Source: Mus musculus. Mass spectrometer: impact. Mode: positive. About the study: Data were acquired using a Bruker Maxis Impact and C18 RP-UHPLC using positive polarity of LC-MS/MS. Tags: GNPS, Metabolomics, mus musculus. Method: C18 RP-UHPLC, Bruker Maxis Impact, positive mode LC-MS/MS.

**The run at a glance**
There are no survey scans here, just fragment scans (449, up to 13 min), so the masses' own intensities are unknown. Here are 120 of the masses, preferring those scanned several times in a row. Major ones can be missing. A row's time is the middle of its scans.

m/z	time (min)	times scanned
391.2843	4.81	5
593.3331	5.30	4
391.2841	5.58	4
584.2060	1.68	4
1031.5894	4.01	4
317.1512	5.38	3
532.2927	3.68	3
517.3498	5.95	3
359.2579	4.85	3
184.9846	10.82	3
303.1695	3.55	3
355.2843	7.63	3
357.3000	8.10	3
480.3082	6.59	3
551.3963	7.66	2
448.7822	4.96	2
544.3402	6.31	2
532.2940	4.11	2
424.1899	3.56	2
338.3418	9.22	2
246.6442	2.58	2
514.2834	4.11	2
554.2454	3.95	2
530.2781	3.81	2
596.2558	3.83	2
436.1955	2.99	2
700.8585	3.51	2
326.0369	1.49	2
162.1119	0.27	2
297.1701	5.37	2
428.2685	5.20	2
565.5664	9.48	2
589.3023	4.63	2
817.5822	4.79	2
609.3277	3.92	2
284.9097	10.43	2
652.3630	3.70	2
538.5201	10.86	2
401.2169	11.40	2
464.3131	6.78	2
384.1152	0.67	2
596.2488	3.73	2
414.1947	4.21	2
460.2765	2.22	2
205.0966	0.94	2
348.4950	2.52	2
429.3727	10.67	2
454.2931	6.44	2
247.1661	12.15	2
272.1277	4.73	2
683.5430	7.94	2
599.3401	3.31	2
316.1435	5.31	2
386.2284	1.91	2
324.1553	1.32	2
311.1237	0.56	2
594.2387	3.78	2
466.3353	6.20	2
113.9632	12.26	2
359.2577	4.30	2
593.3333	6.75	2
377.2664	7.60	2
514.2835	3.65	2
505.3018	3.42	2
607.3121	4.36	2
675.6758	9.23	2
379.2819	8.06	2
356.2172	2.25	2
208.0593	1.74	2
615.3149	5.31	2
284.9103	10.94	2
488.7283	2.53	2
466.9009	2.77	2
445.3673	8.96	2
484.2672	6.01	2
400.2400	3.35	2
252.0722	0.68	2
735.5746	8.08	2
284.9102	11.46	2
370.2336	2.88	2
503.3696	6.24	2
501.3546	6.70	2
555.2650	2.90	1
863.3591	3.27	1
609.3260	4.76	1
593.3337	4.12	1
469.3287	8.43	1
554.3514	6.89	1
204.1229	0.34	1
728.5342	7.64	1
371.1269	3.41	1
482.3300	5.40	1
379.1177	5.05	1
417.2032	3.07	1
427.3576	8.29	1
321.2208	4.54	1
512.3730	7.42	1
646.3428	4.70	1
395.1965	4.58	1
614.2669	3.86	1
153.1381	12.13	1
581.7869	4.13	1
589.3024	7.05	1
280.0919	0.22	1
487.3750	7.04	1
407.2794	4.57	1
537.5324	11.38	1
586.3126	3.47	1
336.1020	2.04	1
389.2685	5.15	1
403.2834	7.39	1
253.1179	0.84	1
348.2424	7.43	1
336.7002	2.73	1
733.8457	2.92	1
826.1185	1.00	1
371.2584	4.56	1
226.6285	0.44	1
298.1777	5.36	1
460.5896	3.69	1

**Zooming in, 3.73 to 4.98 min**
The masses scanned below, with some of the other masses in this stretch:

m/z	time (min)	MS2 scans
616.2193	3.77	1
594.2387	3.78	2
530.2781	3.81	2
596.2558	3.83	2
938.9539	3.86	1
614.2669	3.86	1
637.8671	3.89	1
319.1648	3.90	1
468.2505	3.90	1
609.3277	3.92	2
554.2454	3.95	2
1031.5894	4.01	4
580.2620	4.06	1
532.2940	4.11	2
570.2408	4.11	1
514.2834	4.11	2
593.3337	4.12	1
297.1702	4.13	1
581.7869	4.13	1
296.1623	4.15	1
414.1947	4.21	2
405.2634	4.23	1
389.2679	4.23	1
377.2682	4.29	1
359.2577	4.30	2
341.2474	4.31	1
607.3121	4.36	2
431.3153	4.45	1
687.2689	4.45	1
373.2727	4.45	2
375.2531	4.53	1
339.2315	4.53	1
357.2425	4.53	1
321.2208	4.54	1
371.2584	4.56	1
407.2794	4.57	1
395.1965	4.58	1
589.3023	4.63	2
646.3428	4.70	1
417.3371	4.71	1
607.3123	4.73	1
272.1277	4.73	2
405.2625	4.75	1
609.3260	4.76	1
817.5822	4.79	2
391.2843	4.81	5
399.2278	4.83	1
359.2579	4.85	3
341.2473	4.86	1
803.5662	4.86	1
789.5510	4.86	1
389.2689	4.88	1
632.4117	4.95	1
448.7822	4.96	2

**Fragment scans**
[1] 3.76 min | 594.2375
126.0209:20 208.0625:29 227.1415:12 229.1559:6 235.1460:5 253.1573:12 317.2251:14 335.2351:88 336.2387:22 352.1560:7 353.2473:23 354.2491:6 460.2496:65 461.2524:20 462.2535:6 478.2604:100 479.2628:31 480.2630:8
C26H44NO10S2+; most likely C26H43NO10S2 as [M+H]+. No structure assigned.

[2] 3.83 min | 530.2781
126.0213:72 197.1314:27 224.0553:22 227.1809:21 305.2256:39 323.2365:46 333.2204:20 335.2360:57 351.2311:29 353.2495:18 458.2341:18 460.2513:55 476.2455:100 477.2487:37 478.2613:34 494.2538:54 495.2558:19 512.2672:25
Tentative composition C26H44NO8S+. Confidence 0.68.
Possible structures for C26H43NO8S [M+H]+ (probability): CC(CCC(=O)NCCS(=O)(=O)O)C1CCC2C3C(O)C(O)C4CC(=O)CCC4(C)C3CC(O)C12C: 0.19; none of these: 0.81
Peak assignments: 512.2672 C26H42NO7S+; 494.2538 C26H40NO6S+; 476.2455 C26H38NO5S+; 458.2341 C26H36NO4S+; 353.2495 C21H37O2S+; 351.2311 C24H31O2+; 335.2360 C24H31O+; 333.2204 C24H29O+; 323.2365 C23H31O+; 305.2256 C23H29+; 227.1809 C14H27S+; 224.0553 C10H10NO5+; 197.1314 C15H17+; 126.0213 C2H8NO3S+

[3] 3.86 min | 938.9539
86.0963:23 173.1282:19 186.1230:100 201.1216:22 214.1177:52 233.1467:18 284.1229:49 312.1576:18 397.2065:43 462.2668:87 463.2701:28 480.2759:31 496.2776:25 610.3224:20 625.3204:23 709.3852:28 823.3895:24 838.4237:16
By mass alone: 173.1282 C8H17N2O2+, 86.0963 C5H12N+.

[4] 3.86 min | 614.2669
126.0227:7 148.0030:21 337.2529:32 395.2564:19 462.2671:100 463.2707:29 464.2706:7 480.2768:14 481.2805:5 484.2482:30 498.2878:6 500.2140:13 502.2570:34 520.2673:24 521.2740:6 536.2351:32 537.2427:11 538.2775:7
Tentative composition C26H48NO11S2+. This ion alone may not settle the call. Confidence 0.74.
Peak assignments: 537.2427 C24H43NO8S2+•; 536.2351 C24H42NO8S2+; 521.2740 C25H45O9S+; 520.2673 C25H44O9S+•; 502.2570 C25H42O8S+•; 484.2482 C25H40O7S+•; 480.2768 C22H42NO10+; 337.2529 C24H33O+

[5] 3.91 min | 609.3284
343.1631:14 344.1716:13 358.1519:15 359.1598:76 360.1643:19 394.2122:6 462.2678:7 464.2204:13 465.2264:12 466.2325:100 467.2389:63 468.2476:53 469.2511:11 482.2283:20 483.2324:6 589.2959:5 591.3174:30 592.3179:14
C33H45N4O7+; most likely C33H44N4O7 as [M+H]+. No structure assigned. Confidence 0.98.
Peak assignments: 591.3174 C33H43N4O6+; 468.2476 C26H34N3O5+; 467.2389 C26H33N3O5+•; 466.2325 C26H32N3O5+; 465.2264 C28H33O6+; 464.2204 C31H30NO3+; 394.2122 C23H28N3O3+; 359.1598 C19H23N2O5+; 358.1519 C19H22N2O5+•; 344.1716 C19H24N2O4+•; 343.1631 C19H23N2O4+

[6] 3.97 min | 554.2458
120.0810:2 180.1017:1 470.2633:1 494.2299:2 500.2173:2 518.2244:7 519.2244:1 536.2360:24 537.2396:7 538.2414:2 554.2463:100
Losses from the precursor: 2 H2O to 518.2244. By mass alone: 120.0810 C8H10N+.

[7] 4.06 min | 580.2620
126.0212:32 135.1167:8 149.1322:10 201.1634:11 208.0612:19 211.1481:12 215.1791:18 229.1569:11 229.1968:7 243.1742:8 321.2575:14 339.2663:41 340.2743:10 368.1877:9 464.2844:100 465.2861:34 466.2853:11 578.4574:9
Level 2: C26H45NO9S2 | [M+H]+ | CC(CCC(=O)NCCS(=O)(=O)O)C1CCC2C3CCC4CC(OS(=O)(=O)O)CCC4(C)C3CC(O)C12C.
Peak assignments: 368.1877 C19H30NO4S+; 340.2743 C24H36O+•; 339.2663 C24H35O+; 321.2575 C24H33+; 243.1742 C17H23O+; 229.1968 C14H29S+; 229.1569 C16H21O+; 215.1791 C16H23+; 211.1481 C16H19+; 201.1634 C15H21+; 149.1322 C11H17+; 135.1167 C10H15+; 126.0212 C2H8NO3S+

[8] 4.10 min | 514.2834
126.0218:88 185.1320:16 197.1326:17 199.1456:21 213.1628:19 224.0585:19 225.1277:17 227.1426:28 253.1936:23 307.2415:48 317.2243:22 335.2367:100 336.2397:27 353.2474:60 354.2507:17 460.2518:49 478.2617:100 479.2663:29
Tentatively 7-oxo-taurodeoxycholate, CC(CCC(=O)NCCS(=O)(=O)O)C1CCC2C3C(=O)CC4CC(O)CCC4(C)C3CC(O)C12C (C26H43NO7S, [M+H]+). Confidence 0.68. Class: Steroids and steroid derivatives.
Possible structures for C26H43NO7S [M+H]+ (probability): 7-oxo-taurodeoxycholate, CC(CCC(=O)NCCS(=O)(=O)O)C1CCC2C3C(=O)CC4CC(O)CCC4(C)C3CC(O)C12C: 0.68; none of these: 0.32
Peak assignments: 478.2617 C26H40NO5S+; 460.2518 C26H38NO4S+; 353.2474 C24H33O2+; 335.2367 C24H31O+; 317.2243 C24H29+; 307.2415 C23H31+; 253.1936 C19H25+; 227.1426 C16H19O+; 225.1277 C16H17O+; 224.0585 C7H14NO5S+; 213.1628 C16H21+; 197.1326 C15H17+; 185.1320 C14H17+; 126.0218 C2H8NO3S+

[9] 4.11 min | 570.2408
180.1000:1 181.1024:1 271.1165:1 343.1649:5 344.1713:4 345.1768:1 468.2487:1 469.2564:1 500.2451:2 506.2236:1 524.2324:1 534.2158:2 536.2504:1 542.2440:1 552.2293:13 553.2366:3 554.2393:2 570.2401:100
Formula only (level 4): ion C26H33FN9O3S+; adduct uncertain.
Peak assignments: 570.2401 C26H33FN9O3S+ (precursor); 553.2366 C26H32FN9O2S+•; 552.2293 C26H31FN9O2S+; 542.2440 C25H33FN9O2S+; 536.2504 C26H31FN9O3+; 534.2158 C26H29FN9OS+; 524.2324 C25H31FN9OS+; 506.2236 C25H29FN9S+; 500.2451 C24H33FN8OS+•; 468.2487 C24H31FN7O2+

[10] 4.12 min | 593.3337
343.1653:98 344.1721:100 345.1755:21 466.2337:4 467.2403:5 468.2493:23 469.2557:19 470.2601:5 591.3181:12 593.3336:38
C33H45N4O6+; most likely C33H44N4O6 as [M+H]+. No structure assigned. Confidence 0.88. Class: Tetrapyrroles and derivatives.
Possible structures for C33H44N4O6 [M+H]+ (probability): CCC1=C(C)C(=O)NC1CC1=NC(=Cc2[nH]c(CC3NC(=O)C(CC)C3C)c(C)c2CCC(=O)O)C(CCC(=O)O)=C1C (in silico): 0.12; CCC=C(C)C(Cc1[nH]c(C=C2N=C(CC3NC(=O)C(C)=C3CC)C(C)=C2CCC(=O)O)c(CCC(=O)O)c1C)NC=O: 0.04; none of these: 0.84
Peak assignments: 593.3336 C33H45N4O6+ (precursor); 469.2557 C28H37O6+; 467.2403 C28H35O6+; 344.1721 C19H24N2O4+•; 343.1653 C19H23N2O4+

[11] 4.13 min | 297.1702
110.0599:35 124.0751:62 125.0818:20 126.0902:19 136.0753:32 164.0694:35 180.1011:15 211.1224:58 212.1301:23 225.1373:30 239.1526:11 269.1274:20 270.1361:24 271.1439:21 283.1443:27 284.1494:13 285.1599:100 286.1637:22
By mass alone: 136.0753 C8H10NO+, 125.0818 C5H9N4+, 124.0751 C7H10NO+, 110.0599 C6H8NO+.

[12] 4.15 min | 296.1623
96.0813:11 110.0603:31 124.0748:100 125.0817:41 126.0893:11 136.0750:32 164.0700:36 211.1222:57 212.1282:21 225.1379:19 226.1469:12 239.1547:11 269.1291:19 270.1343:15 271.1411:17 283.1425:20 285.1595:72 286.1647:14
By mass alone: 136.0750 C8H10NO+, 125.0817 C5H9N4+, 110.0603 C6H8NO+.

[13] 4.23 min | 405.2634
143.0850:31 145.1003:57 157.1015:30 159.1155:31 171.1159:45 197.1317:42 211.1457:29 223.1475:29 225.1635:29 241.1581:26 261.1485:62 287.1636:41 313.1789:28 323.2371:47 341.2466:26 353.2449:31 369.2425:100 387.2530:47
Level 3: related to the [M+H-2H2O]+ ion of 3alpha,6beta,7beta,12alpha-Tetrahydroxy-5beta-cholan-24-oic Acid, CC(CCC(=O)O)C1CCC2C3C(O)C(O)C4CC(O)CCC4(C)C3CC(O)C12C, with +O (+15.9949 Da). Ion formula C24H37O5+. Treat the relationship as a lead only.
Peak assignments: 387.2530 C24H35O4+; 369.2425 C24H33O3+; 341.2466 C23H33O2+; 323.2371 C23H31O+; 261.1485 C16H21O3+; 241.1581 C17H21O+; 225.1635 C17H21+; 197.1317 C15H17+; 171.1159 C13H15+; 159.1155 C12H15+; 157.1015 C12H13+; 145.1003 C11H13+; 143.0850 C11H11+

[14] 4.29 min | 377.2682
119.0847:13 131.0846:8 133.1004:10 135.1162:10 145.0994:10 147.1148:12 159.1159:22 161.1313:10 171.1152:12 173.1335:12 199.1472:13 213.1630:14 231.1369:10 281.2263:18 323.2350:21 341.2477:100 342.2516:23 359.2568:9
C23H38O5, [M+H-H2O]+, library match (level 2). SMILES CC(CC(=O)O)C1CCC2C3C(O)CC4CC(O)CCC4(C)C3CC(O)C12C Regioisomers cannot be ruled out by MS2.
Peak assignments: 359.2568 C23H35O3+; 341.2477 C23H33O2+; 323.2350 C23H31O+; 281.2263 C21H29+; 231.1369 C15H19O2+; 213.1630 C16H21+; 199.1472 C15H19+; 171.1152 C13H15+; 161.1313 C12H17+; 159.1159 C12H15+; 133.1004 C10H13+; 131.0846 C10H11+; 119.0847 C9H11+

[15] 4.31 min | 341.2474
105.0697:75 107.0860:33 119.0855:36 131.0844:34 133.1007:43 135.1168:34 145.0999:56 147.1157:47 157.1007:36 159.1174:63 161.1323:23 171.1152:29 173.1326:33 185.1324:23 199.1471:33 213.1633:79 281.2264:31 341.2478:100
C23H33O2+; most likely C23H36O4 as [M+H-2H2O]+. No structure assigned. Confidence 0.83. Class: Steroids and steroid derivatives.
Possible structures for C23H36O4 [M+H-2H2O]+ (probability): CC(CC(=O)O)C1CCC2C3C=CC4CC(O)CCC4(C)C3CC(O)C12C: 0.08; CC(CC(=O)O)C1C=CC2C3C(O)CC4CC(O)CCC4(C)C3CCC12C (in silico): 0.03; none of these: 0.89
Peak assignments: 341.2478 C23H33O2+ (precursor); 281.2264 C21H29+; 213.1633 C16H21+; 199.1471 C15H19+; 185.1324 C14H17+; 173.1326 C13H17+; 171.1152 C13H15+; 161.1323 C12H17+; 157.1007 C12H13+; 147.1157 C11H15+; 145.0999 C11H13+; 135.1168 C10H15+; 133.1007 C10H13+; 131.0844 C10H11+; 119.0855 C9H11+; 107.0860 C8H11+; 105.0697 C8H9+

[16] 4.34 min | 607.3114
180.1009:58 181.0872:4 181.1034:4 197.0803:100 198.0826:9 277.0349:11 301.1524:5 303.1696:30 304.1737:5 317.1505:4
C33H43N4O7+; most likely C33H42N4O7 as [M+H]+. No structure assigned. This scan alone may not settle the call. Confidence 0.83.
Peak assignments: 303.1696 C17H23N2O3+; 301.1524 C17H21N2O3+; 197.0803 C10H13O4+; 180.1009 C10H14NO2+

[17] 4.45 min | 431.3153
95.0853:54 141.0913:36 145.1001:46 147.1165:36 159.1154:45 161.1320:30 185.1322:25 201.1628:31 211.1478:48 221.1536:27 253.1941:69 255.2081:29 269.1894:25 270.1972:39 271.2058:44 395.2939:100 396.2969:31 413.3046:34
The ion is C27H43O4+. Confidence 1.00. Class: Steroids and steroid derivatives.
Peak assignments: 413.3046 C27H41O3+; 395.2939 C27H39O2+; 271.2058 C19H27O+; 270.1972 C19H26O+•; 269.1894 C19H25O+; 253.1941 C19H25+; 221.1536 C14H21O2+; 211.1478 C16H19+; 201.1628 C15H21+; 185.1322 C14H17+; 161.1320 C12H17+; 159.1154 C12H15+; 147.1165 C11H15+; 145.1001 C11H13+; 141.0913 C8H13O2+; 95.0853 C7H11+

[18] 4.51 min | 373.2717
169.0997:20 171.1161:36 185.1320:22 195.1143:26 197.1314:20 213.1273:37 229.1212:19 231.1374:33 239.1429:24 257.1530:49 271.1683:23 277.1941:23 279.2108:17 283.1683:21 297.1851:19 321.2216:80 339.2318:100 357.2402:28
Level 3: related to the [M+H-H2O]+ ion of a known compound, CC(C=CC(=O)O)C1CCC2C3C(O)C(O)C4CC(O)CCC4(C)C3CCC12C, with -O (-15.9949 Da). That gives C24H37O3+. The formula is firmer than the structure.
Peak assignments: 357.2402 C23H33O3+; 339.2318 C23H31O2+; 321.2216 C23H29O+; 279.2108 C21H27+; 277.1941 C21H25+; 271.1683 C18H23O2+; 229.1212 C15H17O2+; 213.1273 C15H17O+; 197.1314 C15H17+; 185.1320 C14H17+; 171.1161 C13H15+; 169.0997 C13H13+

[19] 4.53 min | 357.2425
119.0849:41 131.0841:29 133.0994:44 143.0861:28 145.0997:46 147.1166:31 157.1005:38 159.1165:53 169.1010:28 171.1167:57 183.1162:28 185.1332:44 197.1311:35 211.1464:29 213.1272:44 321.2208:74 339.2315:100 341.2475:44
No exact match. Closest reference: 3-alpha-7-beta-12-keto, CC(CCC(=O)O)C1CCC2C3C(O)CC4CC(O)CCC4(C)C3CC(=O)C12C ([M+H-2H2O]+ 371.2581), shifted by -14.0157 (-CH2). That gives C23H33O3+. The formula is firmer than the structure.
Peak assignments: 339.2315 C23H31O2+; 321.2208 C23H29O+; 213.1272 C15H17O+; 211.1464 C16H19+; 197.1311 C15H17+; 183.1162 C14H15+; 171.1167 C13H15+; 169.1010 C13H13+; 159.1165 C12H15+; 157.1005 C12H13+; 147.1166 C11H15+; 145.0997 C11H13+; 131.0841 C10H11+; 119.0849 C9H11+

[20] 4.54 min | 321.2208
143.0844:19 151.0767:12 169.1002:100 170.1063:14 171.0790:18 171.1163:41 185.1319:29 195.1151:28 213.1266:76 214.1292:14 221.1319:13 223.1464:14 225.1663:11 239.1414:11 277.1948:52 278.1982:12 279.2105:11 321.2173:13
Tentative composition C23H29O+. This scan alone may not settle the call. Confidence 0.73.
Peak assignments: 321.2173 C23H29O+ (precursor); 279.2105 C21H27+; 277.1948 C21H25+; 239.1414 C17H19O+; 223.1464 C17H19+; 221.1319 C17H17+; 213.1266 C15H17O+; 195.1151 C15H15+; 185.1319 C14H17+; 171.1163 C13H15+; 171.0790 C12H11O+; 169.1002 C13H13+; 143.0844 C11H11+

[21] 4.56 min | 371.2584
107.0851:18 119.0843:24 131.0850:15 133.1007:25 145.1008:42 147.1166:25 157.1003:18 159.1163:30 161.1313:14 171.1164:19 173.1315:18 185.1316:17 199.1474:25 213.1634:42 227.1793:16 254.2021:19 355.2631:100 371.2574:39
The ion is C24H35O3+. Confidence 1.00. Class: Steroids and steroid derivatives.
Peak assignments: 371.2574 C24H35O3+ (precursor); 254.2021 C19H26+•; 227.1793 C17H23+; 213.1634 C16H21+; 199.1474 C15H19+; 185.1316 C14H17+; 173.1315 C13H17+; 171.1164 C13H15+; 161.1313 C12H17+; 159.1163 C12H15+; 157.1003 C12H13+; 147.1166 C11H15+; 145.1008 C11H13+; 133.1007 C10H13+; 131.0850 C10H11+; 119.0843 C9H11+; 107.0851 C8H11+

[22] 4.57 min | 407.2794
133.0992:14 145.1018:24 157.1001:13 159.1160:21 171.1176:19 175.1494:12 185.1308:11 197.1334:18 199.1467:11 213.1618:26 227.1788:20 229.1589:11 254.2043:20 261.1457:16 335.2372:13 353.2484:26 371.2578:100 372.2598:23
The ion is C24H39O5+. This scan alone may not settle the call.

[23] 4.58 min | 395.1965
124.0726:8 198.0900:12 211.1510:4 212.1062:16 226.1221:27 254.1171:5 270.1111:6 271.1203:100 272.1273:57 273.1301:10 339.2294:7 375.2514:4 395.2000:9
Tentative composition C23H27N2O4+. Confidence 0.81.
Peak assignments: 272.1273 C16H18NO3+; 271.1203 C16H17NO3+•; 270.1111 C16H16NO3+; 254.1171 C16H16NO2+; 226.1221 C15H16NO+; 212.1062 C14H14NO+; 198.0900 C13H12NO+

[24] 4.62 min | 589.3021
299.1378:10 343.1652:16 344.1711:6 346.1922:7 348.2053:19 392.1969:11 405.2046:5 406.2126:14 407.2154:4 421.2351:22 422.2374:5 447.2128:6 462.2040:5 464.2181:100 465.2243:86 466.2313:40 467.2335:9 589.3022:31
C33H41N4O6+; most likely C33H40N4O6 as [M+H]+. No structure assigned. Confidence 0.87. Class: Tetrapyrroles and derivatives.
Possible structures for C33H40N4O6 [M+H]+ (probability): CC=C1C(=CC2=NC(=Cc3[nH]c(CC4NC(=O)C(CC)=C4C)c(C)c3CCC(=O)O)C(CCC(=O)O)=C2C)NC(=O)C1C (in silico): 0.13; none of these: 0.87
Peak assignments: 589.3022 C33H41N4O6+ (precursor); 466.2313 C26H32N3O5+; 465.2243 C28H33O6+; 462.2040 C31H28NO3+; 421.2351 C27H33O4+; 405.2046 C26H29O4+; 348.2053 C22H26N3O+; 343.1652 C19H23N2O4+; 299.1378 C17H19N2O3+

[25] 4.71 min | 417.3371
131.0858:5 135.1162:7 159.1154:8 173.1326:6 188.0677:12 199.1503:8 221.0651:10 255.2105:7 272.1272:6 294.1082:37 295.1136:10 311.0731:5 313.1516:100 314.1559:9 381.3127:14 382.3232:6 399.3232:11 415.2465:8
The ion is C27H45O3+. This scan alone may not settle the call. Much of the strong signal is not assigned to this ion.

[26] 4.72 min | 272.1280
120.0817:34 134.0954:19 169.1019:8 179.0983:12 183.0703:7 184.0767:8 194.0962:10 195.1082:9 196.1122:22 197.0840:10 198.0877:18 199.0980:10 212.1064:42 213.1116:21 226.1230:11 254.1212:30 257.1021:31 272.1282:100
The ion is C16H18NO3+. This scan alone may not settle the call.

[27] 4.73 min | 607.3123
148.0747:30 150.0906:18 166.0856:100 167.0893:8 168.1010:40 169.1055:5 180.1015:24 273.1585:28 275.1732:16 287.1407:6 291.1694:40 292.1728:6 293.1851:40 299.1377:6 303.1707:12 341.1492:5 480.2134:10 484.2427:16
Tentative composition C33H43N4O7+. Confidence 0.88. Class: Tetrapyrroles and derivatives.
Peak assignments: 484.2427 C26H34N3O6+; 341.1492 C19H21N2O4+; 303.1707 C20H21N3+•; 299.1377 C17H19N2O3+; 293.1851 C16H25N2O3+; 291.1694 C16H23N2O3+; 275.1732 C16H23N2O2+; 273.1585 C16H21N2O2+; 180.1015 C10H14NO2+; 168.1010 C9H14NO2+; 166.0856 C9H12NO2+; 150.0906 C9H12NO+; 148.0747 C9H10NO+

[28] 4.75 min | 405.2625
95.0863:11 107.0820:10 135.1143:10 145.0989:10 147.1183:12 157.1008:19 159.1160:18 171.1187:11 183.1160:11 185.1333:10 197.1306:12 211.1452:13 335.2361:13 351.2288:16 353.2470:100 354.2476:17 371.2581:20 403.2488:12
The ion is C24H37O5+. This scan alone may not settle the call.

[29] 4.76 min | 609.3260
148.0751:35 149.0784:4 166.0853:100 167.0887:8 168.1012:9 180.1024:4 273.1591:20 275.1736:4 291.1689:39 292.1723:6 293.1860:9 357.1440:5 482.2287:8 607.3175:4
C33H45N4O7+; most likely C33H44N4O7 as [M+H]+. No structure assigned. Confidence 0.76.
Possible structures for C33H44N4O7 [M+H]+ (probability): CCC1=C(C)C(Cc2[nH]c(Cc3[nH]c(CC4NC(=O)C(C)=C4CCO)c(C)c3CCC(=O)O)c(CCC(=O)O)c2C)NC1=O: 0.06; CCC1C(=O)NC(Cc2[nH]c(Cc3[nH]c(C=C4NC(=O)C(C)C4CC)c(C)c3CCC(=O)O)c(CCC(=O)O)c2C)C1=CO: 0.05; CCC1=C(C)C(O)(Cc2[nH]c(Cc3[nH]c(C=C4NC(=O)C(C)C4CC)c(C)c3CCC(=O)O)c(CCC(=O)O)c2C)NC1=O: 0.04; none of these: 0.85
Peak assignments: 357.1440 C19H21N2O5+; 293.1860 C16H25N2O3+; 291.1689 C16H23N2O3+; 275.1736 C16H23N2O2+; 273.1591 C16H21N2O2+; 168.1012 C9H14NO2+; 166.0853 C9H12NO2+; 148.0751 C9H10NO+

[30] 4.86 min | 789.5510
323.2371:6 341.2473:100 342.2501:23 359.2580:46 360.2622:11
The ion is C46H77O10+. Confidence 1.00. Class: Steroids and steroid derivatives.
Peak assignments: 359.2580 C23H35O3+; 341.2473 C23H33O2+; 323.2371 C23H31O+

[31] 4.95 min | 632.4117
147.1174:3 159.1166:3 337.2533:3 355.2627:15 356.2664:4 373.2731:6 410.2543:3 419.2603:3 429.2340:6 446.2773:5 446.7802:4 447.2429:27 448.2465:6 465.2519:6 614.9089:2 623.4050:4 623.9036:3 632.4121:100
By mass alone: 159.1166 C12H15+.

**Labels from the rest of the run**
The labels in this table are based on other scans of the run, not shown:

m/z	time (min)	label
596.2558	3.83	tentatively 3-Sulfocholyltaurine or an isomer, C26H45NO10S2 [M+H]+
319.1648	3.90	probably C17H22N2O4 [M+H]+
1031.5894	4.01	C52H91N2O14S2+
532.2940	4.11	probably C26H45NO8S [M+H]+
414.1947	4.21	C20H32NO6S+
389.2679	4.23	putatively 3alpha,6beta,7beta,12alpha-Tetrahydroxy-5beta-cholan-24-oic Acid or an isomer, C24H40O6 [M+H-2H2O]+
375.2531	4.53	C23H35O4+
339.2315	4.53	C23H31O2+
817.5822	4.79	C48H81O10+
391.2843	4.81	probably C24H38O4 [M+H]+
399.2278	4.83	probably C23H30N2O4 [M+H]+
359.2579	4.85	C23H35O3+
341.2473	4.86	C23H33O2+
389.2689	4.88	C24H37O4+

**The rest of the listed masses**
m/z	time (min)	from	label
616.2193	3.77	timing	probably [M+Na]+ of the molecule that gives 594.2387 (C26H43NO10S2)
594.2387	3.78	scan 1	probably C26H43NO10S2 [M+H]+
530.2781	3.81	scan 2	tentatively C26H44NO8S+
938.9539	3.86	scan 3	unlabelled
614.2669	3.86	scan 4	tentatively C26H48NO11S2+
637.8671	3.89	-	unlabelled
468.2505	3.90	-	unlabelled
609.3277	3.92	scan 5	probably C33H44N4O7 [M+H]+
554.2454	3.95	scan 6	unlabelled
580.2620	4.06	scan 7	putatively CC(CCC(=O)NCCS(=O)(=O)O)C1CCC2C3CCC4CC(OS(=O)(=O)O)CCC4(C)C3CC(O)C12C, C26H45NO9S2 [M+H]+
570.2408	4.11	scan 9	C26H33FN9O3S+
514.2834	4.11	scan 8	tentatively 7-oxo-taurodeoxycholate, C26H43NO7S [M+H]+
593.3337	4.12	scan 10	probably C33H44N4O6 [M+H]+
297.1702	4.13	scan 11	unlabelled
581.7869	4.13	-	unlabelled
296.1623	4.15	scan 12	unlabelled
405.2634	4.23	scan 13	C24H37O5+
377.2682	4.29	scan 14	putatively CC(CC(=O)O)C1CCC2C3C(O)CC4CC(O)CCC4(C)C3CC(O)C12C, C23H38O5 [M+H-H2O]+
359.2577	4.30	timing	probably [M+H-2H2O]+ of the molecule that gives 377.2682 (C23H38O5)
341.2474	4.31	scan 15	probably C23H36O4 [M+H-2H2O]+
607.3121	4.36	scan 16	probably C33H42N4O7 [M+H]+
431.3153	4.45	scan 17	C27H43O4+
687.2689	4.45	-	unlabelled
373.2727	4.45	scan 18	C24H37O3+
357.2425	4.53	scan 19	C23H33O3+
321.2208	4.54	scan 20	tentatively C23H29O+
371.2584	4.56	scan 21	C24H35O3+
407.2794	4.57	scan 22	probably C24H39O5+
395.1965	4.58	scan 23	tentatively C23H27N2O4+
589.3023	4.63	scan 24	probably C33H40N4O6 [M+H]+
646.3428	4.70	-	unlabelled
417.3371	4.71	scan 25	probably C27H45O3+ (the spectrum may be mixed)
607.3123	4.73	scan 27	tentatively C33H43N4O7+
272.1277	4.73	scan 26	probably C16H18NO3+
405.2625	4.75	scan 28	probably C24H37O5+
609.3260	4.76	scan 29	probably C33H44N4O7 [M+H]+
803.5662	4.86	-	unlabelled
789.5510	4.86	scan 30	C46H77O10+
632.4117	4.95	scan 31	unlabelled
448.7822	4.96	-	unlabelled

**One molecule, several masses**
- At 3.78 min, 2 masses probably come from one molecule, C26H43NO10S2: 594.2387 [M+H]+ and 616.2193 [M+Na]+.
- At 4.29 min, 2 masses probably come from one molecule, putatively CC(CC(=O)O)C1CCC2C3C(O)CC4CC(O)CCC4(C)C3CC(O)C12C (C23H38O5): 377.2682 [M+H-H2O]+ and 359.2577 [M+H-2H2O]+.